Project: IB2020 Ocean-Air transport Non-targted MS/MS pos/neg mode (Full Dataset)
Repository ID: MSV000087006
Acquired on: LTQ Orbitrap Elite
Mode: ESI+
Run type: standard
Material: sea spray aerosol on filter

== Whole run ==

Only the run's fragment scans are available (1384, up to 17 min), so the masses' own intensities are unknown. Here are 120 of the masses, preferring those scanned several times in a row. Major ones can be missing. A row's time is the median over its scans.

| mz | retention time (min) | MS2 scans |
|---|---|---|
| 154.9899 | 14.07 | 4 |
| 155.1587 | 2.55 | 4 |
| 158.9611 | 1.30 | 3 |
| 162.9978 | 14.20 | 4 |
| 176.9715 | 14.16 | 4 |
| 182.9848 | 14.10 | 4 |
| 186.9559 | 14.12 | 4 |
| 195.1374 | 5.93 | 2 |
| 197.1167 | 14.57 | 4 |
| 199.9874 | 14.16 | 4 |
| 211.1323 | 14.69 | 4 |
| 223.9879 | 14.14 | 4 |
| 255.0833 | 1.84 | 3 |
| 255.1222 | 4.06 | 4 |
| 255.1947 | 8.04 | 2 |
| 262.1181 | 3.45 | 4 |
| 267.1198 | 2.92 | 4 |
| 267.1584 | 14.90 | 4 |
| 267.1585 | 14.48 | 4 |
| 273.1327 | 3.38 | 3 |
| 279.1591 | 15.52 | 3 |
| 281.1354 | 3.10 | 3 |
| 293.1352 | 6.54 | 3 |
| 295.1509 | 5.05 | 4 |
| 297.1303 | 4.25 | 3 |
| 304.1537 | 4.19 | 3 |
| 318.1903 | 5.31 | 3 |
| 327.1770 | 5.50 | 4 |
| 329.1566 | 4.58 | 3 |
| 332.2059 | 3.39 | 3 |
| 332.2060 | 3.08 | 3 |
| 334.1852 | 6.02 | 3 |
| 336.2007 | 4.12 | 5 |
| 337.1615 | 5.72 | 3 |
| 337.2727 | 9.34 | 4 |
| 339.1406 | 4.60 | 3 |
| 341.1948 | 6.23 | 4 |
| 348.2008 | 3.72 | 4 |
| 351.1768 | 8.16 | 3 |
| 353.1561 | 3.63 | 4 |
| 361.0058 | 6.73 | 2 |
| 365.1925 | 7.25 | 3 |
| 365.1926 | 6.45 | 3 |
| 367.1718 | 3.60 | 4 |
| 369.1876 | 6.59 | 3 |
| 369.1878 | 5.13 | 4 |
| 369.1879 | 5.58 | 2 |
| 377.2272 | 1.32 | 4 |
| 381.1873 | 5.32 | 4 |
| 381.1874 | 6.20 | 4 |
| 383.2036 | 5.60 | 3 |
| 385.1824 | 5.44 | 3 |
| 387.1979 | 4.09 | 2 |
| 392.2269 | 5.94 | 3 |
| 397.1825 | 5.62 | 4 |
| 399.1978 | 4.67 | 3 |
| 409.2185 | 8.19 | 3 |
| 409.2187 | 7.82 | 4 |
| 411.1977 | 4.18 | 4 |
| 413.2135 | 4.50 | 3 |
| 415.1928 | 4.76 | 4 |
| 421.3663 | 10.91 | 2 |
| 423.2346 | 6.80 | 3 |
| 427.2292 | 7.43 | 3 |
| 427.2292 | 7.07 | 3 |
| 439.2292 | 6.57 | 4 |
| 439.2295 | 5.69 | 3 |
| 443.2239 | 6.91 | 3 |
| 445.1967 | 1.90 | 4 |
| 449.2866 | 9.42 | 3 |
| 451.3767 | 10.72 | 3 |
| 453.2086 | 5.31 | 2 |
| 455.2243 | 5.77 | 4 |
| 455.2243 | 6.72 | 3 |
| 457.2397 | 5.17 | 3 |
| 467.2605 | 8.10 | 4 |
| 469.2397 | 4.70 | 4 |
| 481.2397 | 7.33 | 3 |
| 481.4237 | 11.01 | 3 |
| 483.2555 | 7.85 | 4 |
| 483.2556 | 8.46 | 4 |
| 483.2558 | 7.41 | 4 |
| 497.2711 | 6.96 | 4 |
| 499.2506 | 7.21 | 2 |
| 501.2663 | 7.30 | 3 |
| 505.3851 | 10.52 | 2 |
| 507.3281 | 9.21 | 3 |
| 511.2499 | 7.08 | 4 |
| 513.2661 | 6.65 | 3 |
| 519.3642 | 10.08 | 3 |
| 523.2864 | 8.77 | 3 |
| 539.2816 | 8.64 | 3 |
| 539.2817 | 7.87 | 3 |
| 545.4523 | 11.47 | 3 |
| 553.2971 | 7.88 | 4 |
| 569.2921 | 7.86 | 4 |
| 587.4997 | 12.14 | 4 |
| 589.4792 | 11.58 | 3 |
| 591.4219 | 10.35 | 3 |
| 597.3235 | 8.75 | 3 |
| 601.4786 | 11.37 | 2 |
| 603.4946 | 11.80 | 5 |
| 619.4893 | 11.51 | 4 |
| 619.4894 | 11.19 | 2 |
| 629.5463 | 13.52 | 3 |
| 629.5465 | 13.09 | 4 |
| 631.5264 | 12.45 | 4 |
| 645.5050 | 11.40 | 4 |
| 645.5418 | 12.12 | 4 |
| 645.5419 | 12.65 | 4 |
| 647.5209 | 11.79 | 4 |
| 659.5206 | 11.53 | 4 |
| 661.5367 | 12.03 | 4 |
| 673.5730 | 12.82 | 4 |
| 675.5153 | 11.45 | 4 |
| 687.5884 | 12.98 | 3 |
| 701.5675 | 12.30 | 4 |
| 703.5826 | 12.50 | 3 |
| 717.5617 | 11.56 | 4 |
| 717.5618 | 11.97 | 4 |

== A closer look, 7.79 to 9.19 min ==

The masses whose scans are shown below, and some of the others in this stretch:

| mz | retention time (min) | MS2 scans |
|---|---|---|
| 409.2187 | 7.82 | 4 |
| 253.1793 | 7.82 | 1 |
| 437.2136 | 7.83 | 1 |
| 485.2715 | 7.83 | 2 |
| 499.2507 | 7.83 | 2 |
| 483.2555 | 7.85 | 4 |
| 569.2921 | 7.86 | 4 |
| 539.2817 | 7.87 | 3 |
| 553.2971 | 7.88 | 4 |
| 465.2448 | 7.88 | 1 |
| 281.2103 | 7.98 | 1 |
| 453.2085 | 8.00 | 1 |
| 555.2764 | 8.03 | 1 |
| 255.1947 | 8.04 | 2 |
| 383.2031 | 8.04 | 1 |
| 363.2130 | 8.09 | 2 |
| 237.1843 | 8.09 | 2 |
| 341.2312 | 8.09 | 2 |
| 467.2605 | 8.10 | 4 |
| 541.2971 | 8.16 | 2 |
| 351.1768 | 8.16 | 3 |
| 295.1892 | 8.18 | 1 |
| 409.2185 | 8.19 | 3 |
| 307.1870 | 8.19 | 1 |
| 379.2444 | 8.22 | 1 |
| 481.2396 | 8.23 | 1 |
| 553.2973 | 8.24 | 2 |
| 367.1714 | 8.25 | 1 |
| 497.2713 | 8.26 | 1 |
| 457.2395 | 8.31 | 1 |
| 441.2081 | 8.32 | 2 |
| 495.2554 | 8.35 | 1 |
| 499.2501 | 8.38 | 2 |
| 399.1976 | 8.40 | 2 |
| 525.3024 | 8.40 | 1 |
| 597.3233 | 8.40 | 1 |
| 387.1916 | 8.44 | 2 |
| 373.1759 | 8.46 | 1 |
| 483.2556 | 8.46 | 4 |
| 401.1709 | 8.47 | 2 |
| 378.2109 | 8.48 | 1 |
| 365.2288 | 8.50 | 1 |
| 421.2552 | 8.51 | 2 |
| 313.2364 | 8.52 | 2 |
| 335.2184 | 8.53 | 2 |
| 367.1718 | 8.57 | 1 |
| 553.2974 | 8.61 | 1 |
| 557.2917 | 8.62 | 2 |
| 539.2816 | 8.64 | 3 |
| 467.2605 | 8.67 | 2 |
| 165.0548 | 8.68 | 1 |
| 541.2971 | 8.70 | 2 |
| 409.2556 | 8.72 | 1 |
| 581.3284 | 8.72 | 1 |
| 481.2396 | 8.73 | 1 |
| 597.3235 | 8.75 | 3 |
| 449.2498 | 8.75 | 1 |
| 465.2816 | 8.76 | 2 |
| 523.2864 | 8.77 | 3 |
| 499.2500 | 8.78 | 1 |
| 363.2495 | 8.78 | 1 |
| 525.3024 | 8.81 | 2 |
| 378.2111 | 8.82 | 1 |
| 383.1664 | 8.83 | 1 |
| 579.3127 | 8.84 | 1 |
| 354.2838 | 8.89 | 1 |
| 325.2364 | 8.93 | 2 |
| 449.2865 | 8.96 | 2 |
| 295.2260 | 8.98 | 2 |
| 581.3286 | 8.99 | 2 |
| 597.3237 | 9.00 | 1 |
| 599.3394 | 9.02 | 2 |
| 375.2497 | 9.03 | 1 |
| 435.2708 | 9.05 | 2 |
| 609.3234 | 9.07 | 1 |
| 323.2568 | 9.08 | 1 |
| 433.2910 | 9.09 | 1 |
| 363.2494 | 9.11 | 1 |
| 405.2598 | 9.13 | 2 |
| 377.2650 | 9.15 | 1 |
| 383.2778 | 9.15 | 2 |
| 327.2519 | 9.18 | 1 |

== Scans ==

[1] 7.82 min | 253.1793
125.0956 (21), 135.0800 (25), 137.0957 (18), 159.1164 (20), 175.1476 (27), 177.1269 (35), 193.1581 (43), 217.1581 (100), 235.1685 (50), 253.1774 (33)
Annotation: Ion C15H25O3+, likely [M+H]+ of C15H24O3; structure open. Estimated probability 0.82.
Assigned peaks: m/z 125.0956 C8H13O+ loss of C7H12O2 | m/z 135.0800 C9H11O+ loss of C6H14O2 | m/z 137.0957 C9H13O+ loss of C6H12O2 | m/z 159.1164 C12H15+ | m/z 175.1476 C13H19+ loss of C2H6O3 | m/z 177.1269 C12H17O+ loss of C3H8O2 | m/z 193.1581 C13H21O+ loss of C2H4O2 | m/z 217.1581 C15H21O+ loss of 2 H2O | m/z 235.1685 C15H23O2+ loss of H2O | m/z 253.1774 precursor

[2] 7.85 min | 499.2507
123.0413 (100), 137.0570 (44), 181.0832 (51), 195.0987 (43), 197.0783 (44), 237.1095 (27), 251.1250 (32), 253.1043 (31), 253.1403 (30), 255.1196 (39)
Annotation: Ranked ion formulas (unconfirmed): C23H40NaO10+ 0.15.

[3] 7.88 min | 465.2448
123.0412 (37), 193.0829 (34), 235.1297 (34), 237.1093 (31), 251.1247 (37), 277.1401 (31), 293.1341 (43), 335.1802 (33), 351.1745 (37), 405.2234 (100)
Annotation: Mass differences fit C2H4O2 to 405.2234.

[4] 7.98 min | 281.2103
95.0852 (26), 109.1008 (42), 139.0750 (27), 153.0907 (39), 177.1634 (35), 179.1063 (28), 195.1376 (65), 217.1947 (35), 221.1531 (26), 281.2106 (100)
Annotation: Ion formula C17H29O3+; adduct and structure open. Estimated probability 0.99.
Assigned peaks: m/z 95.0852 C7H11+ loss of C10H18O3 | m/z 109.1008 C8H13+ loss of C9H16O3 | m/z 139.0750 C8H11O2+ loss of C9H18O | m/z 153.0907 C9H13O2+ loss of C8H16O | m/z 177.1634 C13H21+ loss of C4H8O3 | m/z 179.1063 C11H15O2+ loss of C6H14O | m/z 195.1376 C12H19O2+ loss of C5H10O | m/z 217.1947 C16H25+ loss of CH2O2 + H2O | m/z 221.1531 C14H21O2+ loss of C3H8O | m/z 281.2106 precursor

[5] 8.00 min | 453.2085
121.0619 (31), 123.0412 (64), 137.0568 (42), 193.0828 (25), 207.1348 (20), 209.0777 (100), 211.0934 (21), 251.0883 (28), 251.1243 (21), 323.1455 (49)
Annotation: Ion formula probably C21H34NaO9+. Estimated probability 0.57.
Assigned peaks: m/z 121.0619 C6H10NaO+ | m/z 137.0568 C6H10NaO2+ | m/z 193.0828 C9H14NaO3+ | m/z 207.1348 C11H20NaO2+ | m/z 209.0777 C9H14NaO4+ | m/z 211.0934 C9H16NaO4+ | m/z 251.0883 C11H16NaO5+ | m/z 251.1243 C12H20NaO4+

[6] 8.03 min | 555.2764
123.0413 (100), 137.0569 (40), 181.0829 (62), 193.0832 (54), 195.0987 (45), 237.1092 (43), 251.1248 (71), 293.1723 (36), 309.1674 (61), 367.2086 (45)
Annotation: Ranked ion formulas (unconfirmed): C26H44NaO11+ 0.13.

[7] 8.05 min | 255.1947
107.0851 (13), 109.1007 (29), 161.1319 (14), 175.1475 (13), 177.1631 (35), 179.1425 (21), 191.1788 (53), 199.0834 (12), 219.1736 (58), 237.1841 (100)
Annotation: Ion formula C15H27O3+; adduct and structure open. Estimated probability 1.00.
Assigned peaks: m/z 107.0851 C8H11+ loss of C7H16O3 | m/z 109.1007 C8H13+ loss of C7H14O3 | m/z 161.1319 C12H17+ | m/z 175.1475 C13H19+ | m/z 177.1631 C13H21+ loss of C2H6O3 | m/z 179.1425 C12H19O+ loss of C3H8O2 | m/z 191.1788 C14H23+ loss of CH2O2 + H2O | m/z 219.1736 C15H23O+ loss of 2 H2O | m/z 237.1841 C15H25O2+ loss of H2O

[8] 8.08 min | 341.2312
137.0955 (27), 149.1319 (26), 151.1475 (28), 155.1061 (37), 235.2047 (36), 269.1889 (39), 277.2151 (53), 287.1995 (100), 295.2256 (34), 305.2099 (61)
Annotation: Ion formula C19H33O5+; adduct and structure open. Estimated probability 0.92.
Assigned peaks: m/z 137.0955 C9H13O+ | m/z 149.1319 C11H17+ loss of C8H16O5 | m/z 151.1475 C11H19+ loss of C8H14O5 | m/z 155.1061 C9H15O2+ loss of C10H18O3 | m/z 235.2047 C16H27O+ loss of C3H6O4 | m/z 269.1889 C19H25O+ | m/z 277.2151 C18H29O2+ loss of CH2O2 + H2O | m/z 287.1995 C19H27O2+ loss of 3 H2O | m/z 295.2256 C18H31O3+ loss of CH2O2 | m/z 305.2099 C19H29O3+ loss of 2 H2O

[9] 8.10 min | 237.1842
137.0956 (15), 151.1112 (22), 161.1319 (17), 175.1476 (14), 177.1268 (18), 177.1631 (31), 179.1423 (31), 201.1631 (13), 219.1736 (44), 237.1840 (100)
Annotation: Ion formula C15H25O2+; adduct and structure open. Estimated probability 1.00. Likely class: Prenol lipids.
Assigned peaks: m/z 137.0956 C9H13O+ loss of C6H12O | m/z 151.1112 C10H15O+ loss of C5H10O | m/z 161.1319 C12H17+ loss of C3H8O2 | m/z 175.1476 C13H19+ loss of C2H6O2 | m/z 177.1268 C12H17O+ loss of C3H8O | m/z 177.1631 C13H21+ loss of C2H4O2 | m/z 179.1423 C12H19O+ loss of C3H6O | m/z 201.1631 C15H21+ loss of 2 H2O | m/z 219.1736 C15H23O+ loss of H2O | m/z 237.1840 precursor

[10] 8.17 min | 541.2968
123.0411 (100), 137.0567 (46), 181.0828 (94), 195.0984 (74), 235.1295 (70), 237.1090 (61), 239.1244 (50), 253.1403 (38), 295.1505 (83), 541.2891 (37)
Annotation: Ion C26H46NaO10+, likely [M+Na]+ of C26H46O10; structure open. Estimated probability 0.78.
Assigned peaks: m/z 137.0567 C6H10NaO2+ | m/z 181.0828 C8H14NaO3+ | m/z 195.0984 C9H16NaO3+ | m/z 235.1295 C12H20NaO3+ | m/z 237.1090 C11H18NaO4+ | m/z 239.1244 C11H20NaO4+ | m/z 253.1403 C12H22NaO4+ | m/z 295.1505 C14H24NaO5+

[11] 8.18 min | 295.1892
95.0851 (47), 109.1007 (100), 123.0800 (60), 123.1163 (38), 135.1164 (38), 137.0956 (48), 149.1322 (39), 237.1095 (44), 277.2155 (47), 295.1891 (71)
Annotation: Ion formula C17H27O4+; adduct and structure open. Estimated probability 0.99.
Assigned peaks: m/z 95.0851 C7H11+ | m/z 109.1007 C8H13+ loss of C9H14O4 | m/z 123.1163 C9H15+ loss of C8H12O4 | m/z 135.1164 C10H15+ loss of C7H12O4 | m/z 137.0956 C9H13O+ loss of C8H14O3 | m/z 149.1322 C11H17+ loss of C6H10O4 | m/z 295.1891 precursor

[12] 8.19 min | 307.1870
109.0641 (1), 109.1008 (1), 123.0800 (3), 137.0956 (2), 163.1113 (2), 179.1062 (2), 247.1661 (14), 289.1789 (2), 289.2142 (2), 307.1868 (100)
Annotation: Ion C16H28NaO4+, likely [M+Na]+ of C16H28O4; structure open. Estimated probability 0.91.
Assigned peaks: m/z 109.0641 C7H9O+ loss of C9H19NaO3 | m/z 109.1008 C8H13+ loss of C8H15NaO4 | m/z 137.0956 C9H13O+ loss of C7H15NaO3 | m/z 163.1113 C11H15O+ | m/z 179.1062 C11H15O2+ | m/z 247.1661 C14H24NaO2+ loss of C2H4O2 | m/z 307.1868 precursor

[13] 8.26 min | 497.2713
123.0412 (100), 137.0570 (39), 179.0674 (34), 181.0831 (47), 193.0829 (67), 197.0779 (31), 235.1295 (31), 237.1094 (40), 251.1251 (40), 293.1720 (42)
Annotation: Ranked ion formulas (unconfirmed): C24H42NaO9+ 0.15.

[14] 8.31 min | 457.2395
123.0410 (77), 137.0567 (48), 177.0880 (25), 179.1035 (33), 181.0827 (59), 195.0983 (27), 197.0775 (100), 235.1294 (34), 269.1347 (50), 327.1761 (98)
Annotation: Ranked ion formulas (unconfirmed): C21H38NaO9+ 0.14.

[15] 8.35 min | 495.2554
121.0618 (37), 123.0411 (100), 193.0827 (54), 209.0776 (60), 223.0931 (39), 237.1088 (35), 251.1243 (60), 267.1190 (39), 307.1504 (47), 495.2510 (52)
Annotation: Ion formula probably C24H40NaO9+. Another ion of the same compound would help confirm this. Estimated probability 0.58.
Assigned peaks: m/z 121.0618 C6H10NaO+ | m/z 193.0827 C9H14NaO3+ | m/z 209.0776 C9H14NaO4+ | m/z 223.0931 C10H16NaO4+ | m/z 237.1088 C11H18NaO4+ | m/z 251.1243 C12H20NaO4+ | m/z 267.1190 C12H20NaO5+ | m/z 307.1504 C15H24NaO5+ loss of C9H16O4 | m/z 495.2510 precursor

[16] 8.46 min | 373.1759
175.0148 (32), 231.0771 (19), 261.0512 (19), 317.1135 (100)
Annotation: Ion formula probably C20H30KO4+. Another ion of the same compound would help confirm this. Estimated probability 0.53.
Assigned peaks: m/z 175.0148 C8H8KO2+ loss of C12H22O2 | m/z 231.0771 C12H16KO2+ loss of C8H14O2 | m/z 261.0512 C12H14KO4+ loss of C8H16 | m/z 317.1135 C16H22KO4+ loss of C4H8

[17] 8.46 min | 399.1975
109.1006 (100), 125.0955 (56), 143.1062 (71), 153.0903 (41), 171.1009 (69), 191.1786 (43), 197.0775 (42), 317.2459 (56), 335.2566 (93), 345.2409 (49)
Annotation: Ion C18H32NaO8+, likely [M+Na]+ of C18H32O8; structure open. Estimated probability 0.82.
Assigned peaks: m/z 109.1006 C8H13+ | m/z 125.0955 C8H13O+ | m/z 143.1062 C8H15O2+ | m/z 153.0903 C9H13O2+ | m/z 171.1009 C9H15O3+ | m/z 191.1786 C14H23+ | m/z 197.0775 C8H14NaO4+

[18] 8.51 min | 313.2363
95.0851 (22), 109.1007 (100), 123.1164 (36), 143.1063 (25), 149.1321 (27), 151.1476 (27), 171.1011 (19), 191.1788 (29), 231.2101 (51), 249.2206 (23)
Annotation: Ion formula C18H33O4+; adduct and structure open. Estimated probability 1.00.
Assigned peaks: m/z 95.0851 C7H11+ | m/z 109.1007 C8H13+ | m/z 123.1164 C9H15+ loss of C9H18O4 | m/z 143.1063 C8H15O2+ loss of C10H18O2 | m/z 149.1321 C11H17+ loss of C7H16O4 | m/z 151.1476 C11H19+ loss of C7H14O4 | m/z 171.1011 C9H15O3+ loss of C9H18O | m/z 191.1788 C14H23+ loss of C4H10O4 | m/z 231.2101 C17H27+ | m/z 249.2206 C17H29O+ loss of CH2O2 + H2O

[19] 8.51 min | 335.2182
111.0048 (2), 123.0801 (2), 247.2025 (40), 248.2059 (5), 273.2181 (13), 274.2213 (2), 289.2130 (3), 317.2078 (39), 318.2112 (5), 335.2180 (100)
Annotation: Ion C18H32NaO4+, likely [M+Na]+ of C18H32O4; structure open. Estimated probability 0.98.
Assigned peaks: m/z 111.0048 C3H4NaO3+ | m/z 247.2025 C15H28NaO+ loss of C3H4O3 | m/z 273.2181 C17H30NaO+ loss of CH2O3 | m/z 289.2130 C17H30NaO2+ loss of CH2O2 | m/z 317.2078 C18H30NaO3+ loss of H2O | m/z 335.2180 precursor

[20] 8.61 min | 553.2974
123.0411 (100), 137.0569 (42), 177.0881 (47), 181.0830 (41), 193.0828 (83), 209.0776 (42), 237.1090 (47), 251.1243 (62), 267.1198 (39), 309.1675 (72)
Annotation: Ranked ion formulas (unconfirmed): C27H46NaO10+ 0.13.

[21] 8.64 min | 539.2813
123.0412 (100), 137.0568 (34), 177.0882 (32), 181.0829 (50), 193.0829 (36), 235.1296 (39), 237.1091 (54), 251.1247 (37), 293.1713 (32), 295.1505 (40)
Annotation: Ranked ion formulas (unconfirmed): C26H44NaO10+ 0.13.

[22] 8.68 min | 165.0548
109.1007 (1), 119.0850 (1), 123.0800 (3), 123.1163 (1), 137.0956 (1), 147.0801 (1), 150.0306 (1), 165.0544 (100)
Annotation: Ion formula probably C9H9O3+. Possibly formed in the source.

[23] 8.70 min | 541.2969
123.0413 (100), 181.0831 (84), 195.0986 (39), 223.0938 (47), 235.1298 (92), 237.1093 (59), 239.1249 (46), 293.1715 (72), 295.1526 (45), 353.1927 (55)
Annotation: Ion C26H46NaO10+, likely [M+Na]+ of C26H46O10; structure open. Estimated probability 0.78.
Assigned peaks: m/z 181.0831 C8H14NaO3+ | m/z 195.0986 C9H16NaO3+ | m/z 223.0938 C10H16NaO4+ | m/z 235.1298 C12H20NaO3+ | m/z 237.1093 C11H18NaO4+ | m/z 239.1249 C11H20NaO4+ | m/z 293.1715 C15H26NaO4+

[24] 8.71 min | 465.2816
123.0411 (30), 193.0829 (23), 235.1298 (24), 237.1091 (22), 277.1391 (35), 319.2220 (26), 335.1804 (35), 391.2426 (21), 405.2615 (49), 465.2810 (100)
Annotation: Ion C24H42NaO7+, likely [M+Na]+ of C24H42O7; structure open. Estimated probability 0.77.
Assigned peaks: m/z 193.0829 C9H14NaO3+ | m/z 235.1298 C12H20NaO3+ | m/z 237.1091 C11H18NaO4+ | m/z 277.1391 C14H22NaO4+ loss of C10H20O3 | m/z 319.2220 C18H32NaO3+ loss of C6H10O4 | m/z 335.1804 C17H28NaO5+ loss of C7H14O2 | m/z 391.2426 C21H36NaO5+ loss of C3H6O2 | m/z 465.2810 precursor

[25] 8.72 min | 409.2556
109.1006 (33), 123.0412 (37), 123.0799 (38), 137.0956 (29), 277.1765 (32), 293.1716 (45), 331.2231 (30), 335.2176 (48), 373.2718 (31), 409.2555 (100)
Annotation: Ion formula probably C21H38NaO6+. Estimated probability 0.56.
Assigned peaks: m/z 109.1006 C8H13+ | m/z 137.0956 C9H13O+ | m/z 277.1765 C15H26NaO3+ loss of C6H12O3 | m/z 293.1716 C15H26NaO4+ loss of C6H12O2 | m/z 331.2231 C19H32NaO3+ loss of C2H6O3 | m/z 335.2176 C18H32NaO4+ loss of C3H6O2 | m/z 409.2555 precursor

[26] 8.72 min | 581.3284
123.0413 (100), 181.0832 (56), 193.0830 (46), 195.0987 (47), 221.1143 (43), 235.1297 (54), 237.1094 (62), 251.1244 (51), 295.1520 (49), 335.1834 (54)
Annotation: Ion C29H50NaO10+, likely [M+Na]+ of C29H50O10; structure open. A better scan would help confirm this. Estimated probability 0.89.
Assigned peaks: m/z 181.0832 C8H14NaO3+ | m/z 193.0830 C9H14NaO3+ | m/z 195.0987 C9H16NaO3+ | m/z 221.1143 C11H18NaO3+ | m/z 235.1297 C12H20NaO3+ | m/z 237.1094 C11H18NaO4+ | m/z 251.1244 C12H20NaO4+

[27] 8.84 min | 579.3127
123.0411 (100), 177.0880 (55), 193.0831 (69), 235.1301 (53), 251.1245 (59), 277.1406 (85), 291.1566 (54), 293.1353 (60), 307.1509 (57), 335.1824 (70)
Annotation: Ranked ion formulas (unconfirmed): C29H48NaO10+ 0.13.

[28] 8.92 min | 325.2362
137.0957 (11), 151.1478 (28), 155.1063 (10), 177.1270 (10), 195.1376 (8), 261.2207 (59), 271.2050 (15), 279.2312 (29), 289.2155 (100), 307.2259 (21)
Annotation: Ion C19H33O4+, likely [M+H]+ of C19H32O4; structure open. Estimated probability 0.92.
Assigned peaks: m/z 137.0957 C9H13O+ loss of C10H20O3 | m/z 151.1478 C11H19+ loss of C8H14O4 | m/z 155.1063 C9H15O2+ loss of C10H18O2 | m/z 177.1270 C12H17O+ loss of C7H16O3 | m/z 195.1376 C12H19O2+ loss of C7H14O2 | m/z 261.2207 C18H29O+ loss of CH2O2 + H2O | m/z 271.2050 C19H27O+ loss of 3 H2O | m/z 279.2312 C18H31O2+ loss of CH2O2 | m/z 289.2155 C19H29O2+ loss of 2 H2O | m/z 307.2259 C19H31O3+ loss of H2O

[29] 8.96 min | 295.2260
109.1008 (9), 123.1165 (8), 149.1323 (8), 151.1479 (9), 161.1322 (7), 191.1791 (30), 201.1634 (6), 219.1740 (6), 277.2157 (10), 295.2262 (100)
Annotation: Ion formula C18H31O3+; adduct and structure open. Estimated probability 1.00.
Assigned peaks: m/z 109.1008 C8H13+ loss of C10H18O3 | m/z 123.1165 C9H15+ loss of C9H16O3 | m/z 149.1323 C11H17+ loss of C7H14O3 | m/z 151.1479 C11H19+ loss of C7H12O3 | m/z 161.1322 C12H17+ loss of C6H14O3 | m/z 191.1791 C14H23+ loss of C4H8O3 | m/z 201.1634 C15H21+ | m/z 219.1740 C15H23O+ loss of C3H8O2 | m/z 277.2157 C18H29O2+ loss of H2O | m/z 295.2262 precursor

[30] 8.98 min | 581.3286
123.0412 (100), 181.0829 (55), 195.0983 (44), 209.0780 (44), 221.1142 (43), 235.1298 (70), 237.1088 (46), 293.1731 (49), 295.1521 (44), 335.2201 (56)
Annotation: Ion C29H50NaO10+, likely [M+Na]+ of C29H50O10; structure open. A better scan would help confirm this. Estimated probability 0.78.
Assigned peaks: m/z 181.0829 C8H14NaO3+ | m/z 195.0983 C9H16NaO3+ | m/z 209.0780 C9H14NaO4+ | m/z 221.1142 C11H18NaO3+ | m/z 235.1298 C12H20NaO3+ | m/z 237.1088 C11H18NaO4+

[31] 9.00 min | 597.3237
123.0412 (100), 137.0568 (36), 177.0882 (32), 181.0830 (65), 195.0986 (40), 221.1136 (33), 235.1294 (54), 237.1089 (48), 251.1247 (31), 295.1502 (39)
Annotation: Ranked ion formulas (unconfirmed): C29H50NaO11+ 0.13.

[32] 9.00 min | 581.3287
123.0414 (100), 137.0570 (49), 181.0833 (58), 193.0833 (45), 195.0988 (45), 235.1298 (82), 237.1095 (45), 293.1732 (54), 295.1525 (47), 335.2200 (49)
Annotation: Ion C29H50NaO10+, likely [M+Na]+ of C29H50O10; structure open. A better scan would help confirm this. Estimated probability 0.76.
Assigned peaks: m/z 137.0570 C6H10NaO2+ | m/z 181.0833 C8H14NaO3+ | m/z 193.0833 C9H14NaO3+ | m/z 195.0988 C9H16NaO3+ | m/z 235.1298 C12H20NaO3+ | m/z 237.1095 C11H18NaO4+

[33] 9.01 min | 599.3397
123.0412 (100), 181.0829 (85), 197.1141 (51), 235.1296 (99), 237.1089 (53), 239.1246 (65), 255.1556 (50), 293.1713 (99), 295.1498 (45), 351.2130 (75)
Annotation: Ion formula probably C29H52NaO11+. Another ion of the same compound would help confirm this. Estimated probability 0.59.
Assigned peaks: m/z 181.0829 C8H14NaO3+ | m/z 197.1141 C9H18NaO3+ | m/z 235.1296 C12H20NaO3+ | m/z 237.1089 C11H18NaO4+ | m/z 239.1246 C11H20NaO4+ | m/z 255.1556 C12H24NaO4+ | m/z 293.1713 C15H26NaO4+ | m/z 295.1498 C14H24NaO5+

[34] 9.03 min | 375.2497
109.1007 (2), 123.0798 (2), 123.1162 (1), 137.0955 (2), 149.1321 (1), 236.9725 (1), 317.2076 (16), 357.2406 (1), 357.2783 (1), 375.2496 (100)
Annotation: Ion C21H36NaO4+, likely [M+Na]+ of C21H36O4; structure open. Estimated probability 0.96.
Assigned peaks: m/z 109.1007 C8H13+ | m/z 123.1162 C9H15+ | m/z 137.0955 C9H13O+ | m/z 149.1321 C11H17+ | m/z 317.2076 C18H30NaO3+ loss of C3H6O | m/z 357.2406 C21H34NaO3+ loss of H2O | m/z 375.2496 precursor

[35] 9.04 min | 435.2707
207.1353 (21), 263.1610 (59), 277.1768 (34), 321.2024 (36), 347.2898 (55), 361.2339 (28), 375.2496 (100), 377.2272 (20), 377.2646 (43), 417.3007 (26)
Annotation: Mass differences fit C2H4O2 to 375.2496. Ranked ion formulas (unconfirmed): C23H40NaO6+ 0.10.

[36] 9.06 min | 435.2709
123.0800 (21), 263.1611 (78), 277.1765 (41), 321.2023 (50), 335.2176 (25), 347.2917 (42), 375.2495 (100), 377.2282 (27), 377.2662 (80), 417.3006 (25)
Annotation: Mass differences fit C2H4O2 to 375.2495. Ranked ion formulas (unconfirmed): C23H40NaO6+ 0.11.

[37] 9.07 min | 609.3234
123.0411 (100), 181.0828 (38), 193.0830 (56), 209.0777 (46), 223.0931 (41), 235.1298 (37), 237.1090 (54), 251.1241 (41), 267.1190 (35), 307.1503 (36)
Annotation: Ranked ion formulas (unconfirmed): C30H50NaO11+ 0.12.

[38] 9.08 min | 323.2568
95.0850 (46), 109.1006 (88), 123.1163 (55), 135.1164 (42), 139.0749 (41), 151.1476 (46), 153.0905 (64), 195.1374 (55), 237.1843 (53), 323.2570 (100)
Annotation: Ion formula C20H35O3+; adduct and structure open. Estimated probability 1.00.
Assigned peaks: m/z 95.0850 C7H11+ | m/z 109.1006 C8H13+ | m/z 123.1163 C9H15+ | m/z 135.1164 C10H15+ loss of C10H20O3 | m/z 139.0749 C8H11O2+ loss of C12H24O | m/z 151.1476 C11H19+ loss of C9H16O3 | m/z 153.0905 C9H13O2+ loss of C11H22O | m/z 195.1374 C12H19O2+ loss of C8H16O | m/z 237.1843 C15H25O2+ loss of C5H10O | m/z 323.2570 precursor

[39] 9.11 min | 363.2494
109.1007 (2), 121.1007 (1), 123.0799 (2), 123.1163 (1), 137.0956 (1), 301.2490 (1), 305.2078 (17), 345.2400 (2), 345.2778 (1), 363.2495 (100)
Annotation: Ion C20H36NaO4+, likely [M+Na]+ of C20H36O4; structure open. Estimated probability 0.91.
Assigned peaks: m/z 109.1007 C8H13+ | m/z 121.1007 C9H13+ | m/z 123.1163 C9H15+ | m/z 137.0956 C9H13O+ | m/z 301.2490 C19H34NaO+ loss of CH2O3 | m/z 345.2400 C20H34NaO3+ loss of H2O | m/z 363.2495 precursor

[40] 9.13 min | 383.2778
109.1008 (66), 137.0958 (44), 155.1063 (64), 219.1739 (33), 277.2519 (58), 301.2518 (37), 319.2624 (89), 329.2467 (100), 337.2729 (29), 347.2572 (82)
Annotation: Ion C22H39O5+, likely [M+H]+ of C22H38O5; structure open. Estimated probability 0.85.
Assigned peaks: m/z 109.1008 C8H13+ | m/z 137.0958 C9H13O+ | m/z 155.1063 C9H15O2+ | m/z 219.1739 C15H23O+ loss of C7H16O4 | m/z 277.2519 C19H33O+ loss of C3H6O4 | m/z 301.2518 C21H33O+ | m/z 319.2624 C21H35O2+ loss of CH2O2 + H2O | m/z 329.2467 C22H33O2+ loss of 3 H2O | m/z 337.2729 C21H37O3+ loss of CH2O2 | m/z 347.2572 C22H35O3+ loss of 2 H2O

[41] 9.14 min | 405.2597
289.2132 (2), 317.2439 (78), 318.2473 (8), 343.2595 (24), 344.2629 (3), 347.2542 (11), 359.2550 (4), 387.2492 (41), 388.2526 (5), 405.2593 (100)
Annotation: Elutes with scan 40, and the two masses fit one molecule, C22H38O5, as [M+H]+ there and [M+Na]+ here. So this ion is probably C22H38NaO5+.
Assigned peaks: m/z 317.2439 C19H34NaO2+ loss of C3H4O3 | m/z 343.2595 C21H36NaO2+ loss of CH2O3 | m/z 347.2542 C20H36NaO3+ loss of C2H2O2 | m/z 359.2550 C21H36NaO3+ loss of CH2O2 | m/z 387.2492 C22H36NaO4+ loss of H2O | m/z 405.2593 precursor

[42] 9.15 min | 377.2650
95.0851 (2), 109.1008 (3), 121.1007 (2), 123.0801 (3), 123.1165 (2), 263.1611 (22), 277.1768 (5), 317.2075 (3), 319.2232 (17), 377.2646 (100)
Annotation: Ion C21H38NaO4+, likely [M+Na]+ of C21H38O4; structure open. Estimated probability 0.79.
Assigned peaks: m/z 95.0851 C7H11+ | m/z 109.1008 C8H13+ | m/z 121.1007 C9H13+ | m/z 123.1165 C9H15+ | m/z 263.1611 C14H24NaO3+ loss of C7H14O | m/z 277.1768 C15H26NaO3+ loss of C6H12O | m/z 317.2075 C18H30NaO3+ loss of C3H8O | m/z 319.2232 C18H32NaO3+ loss of C3H6O | m/z 377.2646 precursor

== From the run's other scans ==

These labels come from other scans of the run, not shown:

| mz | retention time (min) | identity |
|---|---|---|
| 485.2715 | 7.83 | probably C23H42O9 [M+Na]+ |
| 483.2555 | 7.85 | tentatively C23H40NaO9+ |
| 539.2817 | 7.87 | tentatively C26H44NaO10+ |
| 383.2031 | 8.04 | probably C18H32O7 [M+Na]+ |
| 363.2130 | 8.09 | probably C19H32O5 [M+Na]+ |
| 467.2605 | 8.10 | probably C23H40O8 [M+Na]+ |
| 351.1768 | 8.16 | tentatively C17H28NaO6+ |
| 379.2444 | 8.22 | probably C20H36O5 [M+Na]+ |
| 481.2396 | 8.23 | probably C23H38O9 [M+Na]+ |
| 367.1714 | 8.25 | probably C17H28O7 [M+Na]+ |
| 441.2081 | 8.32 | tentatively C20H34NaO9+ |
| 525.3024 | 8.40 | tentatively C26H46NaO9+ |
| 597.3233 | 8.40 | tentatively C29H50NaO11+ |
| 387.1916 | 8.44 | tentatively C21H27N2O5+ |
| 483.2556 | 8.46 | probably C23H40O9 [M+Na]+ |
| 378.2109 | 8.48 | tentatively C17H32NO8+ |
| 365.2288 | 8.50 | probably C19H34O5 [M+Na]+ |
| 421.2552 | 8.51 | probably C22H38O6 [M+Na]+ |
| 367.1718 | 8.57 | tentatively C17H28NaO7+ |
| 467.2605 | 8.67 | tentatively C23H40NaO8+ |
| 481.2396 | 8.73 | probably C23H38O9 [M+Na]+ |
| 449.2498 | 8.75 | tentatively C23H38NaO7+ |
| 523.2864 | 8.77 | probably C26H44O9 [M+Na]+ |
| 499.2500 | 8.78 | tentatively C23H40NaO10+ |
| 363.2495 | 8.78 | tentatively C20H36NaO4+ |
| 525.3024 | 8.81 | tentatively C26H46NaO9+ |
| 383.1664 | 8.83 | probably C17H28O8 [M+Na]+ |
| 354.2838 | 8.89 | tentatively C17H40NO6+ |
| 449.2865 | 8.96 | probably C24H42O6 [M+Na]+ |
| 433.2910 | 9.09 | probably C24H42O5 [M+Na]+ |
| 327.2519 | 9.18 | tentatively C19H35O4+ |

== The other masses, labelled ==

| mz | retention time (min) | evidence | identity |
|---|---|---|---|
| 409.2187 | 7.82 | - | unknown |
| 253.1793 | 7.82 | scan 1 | probably C15H24O3 [M+H]+ |
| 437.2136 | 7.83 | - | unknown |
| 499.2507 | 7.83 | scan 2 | unknown |
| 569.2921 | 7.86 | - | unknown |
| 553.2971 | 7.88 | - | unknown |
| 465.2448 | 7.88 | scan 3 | unknown |
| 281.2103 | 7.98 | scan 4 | C17H29O3+ |
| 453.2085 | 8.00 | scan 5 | tentatively C21H34NaO9+ |
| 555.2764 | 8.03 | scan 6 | unknown |
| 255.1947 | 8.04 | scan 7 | C15H27O3+ |
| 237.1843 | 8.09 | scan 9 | C15H25O2+ |
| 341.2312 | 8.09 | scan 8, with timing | probably [M+H]+ of the molecule that gives 363.2130 (C19H32O5) |
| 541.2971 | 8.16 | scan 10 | probably C26H46O10 [M+Na]+ |
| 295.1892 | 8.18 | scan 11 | C17H27O4+ |
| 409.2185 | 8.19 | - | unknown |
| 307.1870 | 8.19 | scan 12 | probably C16H28O4 [M+Na]+ |
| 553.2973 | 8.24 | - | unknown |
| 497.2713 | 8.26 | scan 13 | unknown |
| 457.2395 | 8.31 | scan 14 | unknown |
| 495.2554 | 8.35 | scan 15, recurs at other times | tentatively C24H40NaO9+ (perhaps background, or a peak's tail) |
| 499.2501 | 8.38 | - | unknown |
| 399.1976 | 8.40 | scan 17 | probably C18H32O8 [M+Na]+ |
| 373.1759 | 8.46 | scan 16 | tentatively C20H30KO4+ |
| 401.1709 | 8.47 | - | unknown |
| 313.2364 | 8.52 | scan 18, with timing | probably [M+H]+ of the molecule that gives 335.2184 (C18H32O4) |
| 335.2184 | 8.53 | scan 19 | probably C18H32O4 [M+Na]+ |
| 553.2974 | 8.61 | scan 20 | unknown |
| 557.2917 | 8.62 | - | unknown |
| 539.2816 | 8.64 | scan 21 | unknown |
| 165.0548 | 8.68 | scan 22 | tentatively C9H9O3+ |
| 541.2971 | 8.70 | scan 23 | probably C26H46O10 [M+Na]+ |
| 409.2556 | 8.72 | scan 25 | tentatively C21H38NaO6+ |
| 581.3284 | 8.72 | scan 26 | probably C29H50O10 [M+Na]+ |
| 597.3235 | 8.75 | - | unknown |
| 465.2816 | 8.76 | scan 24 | probably C24H42O7 [M+Na]+ |
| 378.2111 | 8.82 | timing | probably [M+NH4]+ of the molecule that gives 383.1664 (C17H28O8) |
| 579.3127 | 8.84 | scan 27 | unknown |
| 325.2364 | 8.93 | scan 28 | probably C19H32O4 [M+H]+ |
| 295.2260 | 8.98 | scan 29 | C18H31O3+ |
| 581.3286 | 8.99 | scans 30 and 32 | probably C29H50O10 [M+Na]+ |
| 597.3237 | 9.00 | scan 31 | unknown |
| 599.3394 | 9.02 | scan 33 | tentatively C29H52NaO11+ |
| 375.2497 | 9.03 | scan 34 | probably C21H36O4 [M+Na]+ |
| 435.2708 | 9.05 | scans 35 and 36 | unknown |
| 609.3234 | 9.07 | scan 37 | unknown |
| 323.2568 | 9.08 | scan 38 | C20H35O3+ |
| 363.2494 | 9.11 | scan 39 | probably C20H36O4 [M+Na]+ |
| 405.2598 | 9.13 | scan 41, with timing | probably [M+Na]+ of the molecule that gives 383.2778 (C22H38O5) |
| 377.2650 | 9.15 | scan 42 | probably C21H38O4 [M+Na]+ |
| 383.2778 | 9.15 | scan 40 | probably C22H38O5 [M+H]+ |

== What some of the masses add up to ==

- At 8.09 min, 2 masses probably come from one molecule, C19H32O5: 363.2130 [M+Na]+ and 341.2312 [M+H]+.
- At 8.53 min, 2 masses probably come from one molecule, C18H32O4: 335.2184 [M+Na]+ and 313.2364 [M+H]+.
- At 8.83 min, 2 masses probably come from one molecule, C17H28O8: 383.1664 [M+Na]+ and 378.2111 [M+NH4]+.
- At 9.15 min, 2 masses probably come from one molecule, C22H38O5: 383.2778 [M+H]+ and 405.2598 [M+Na]+.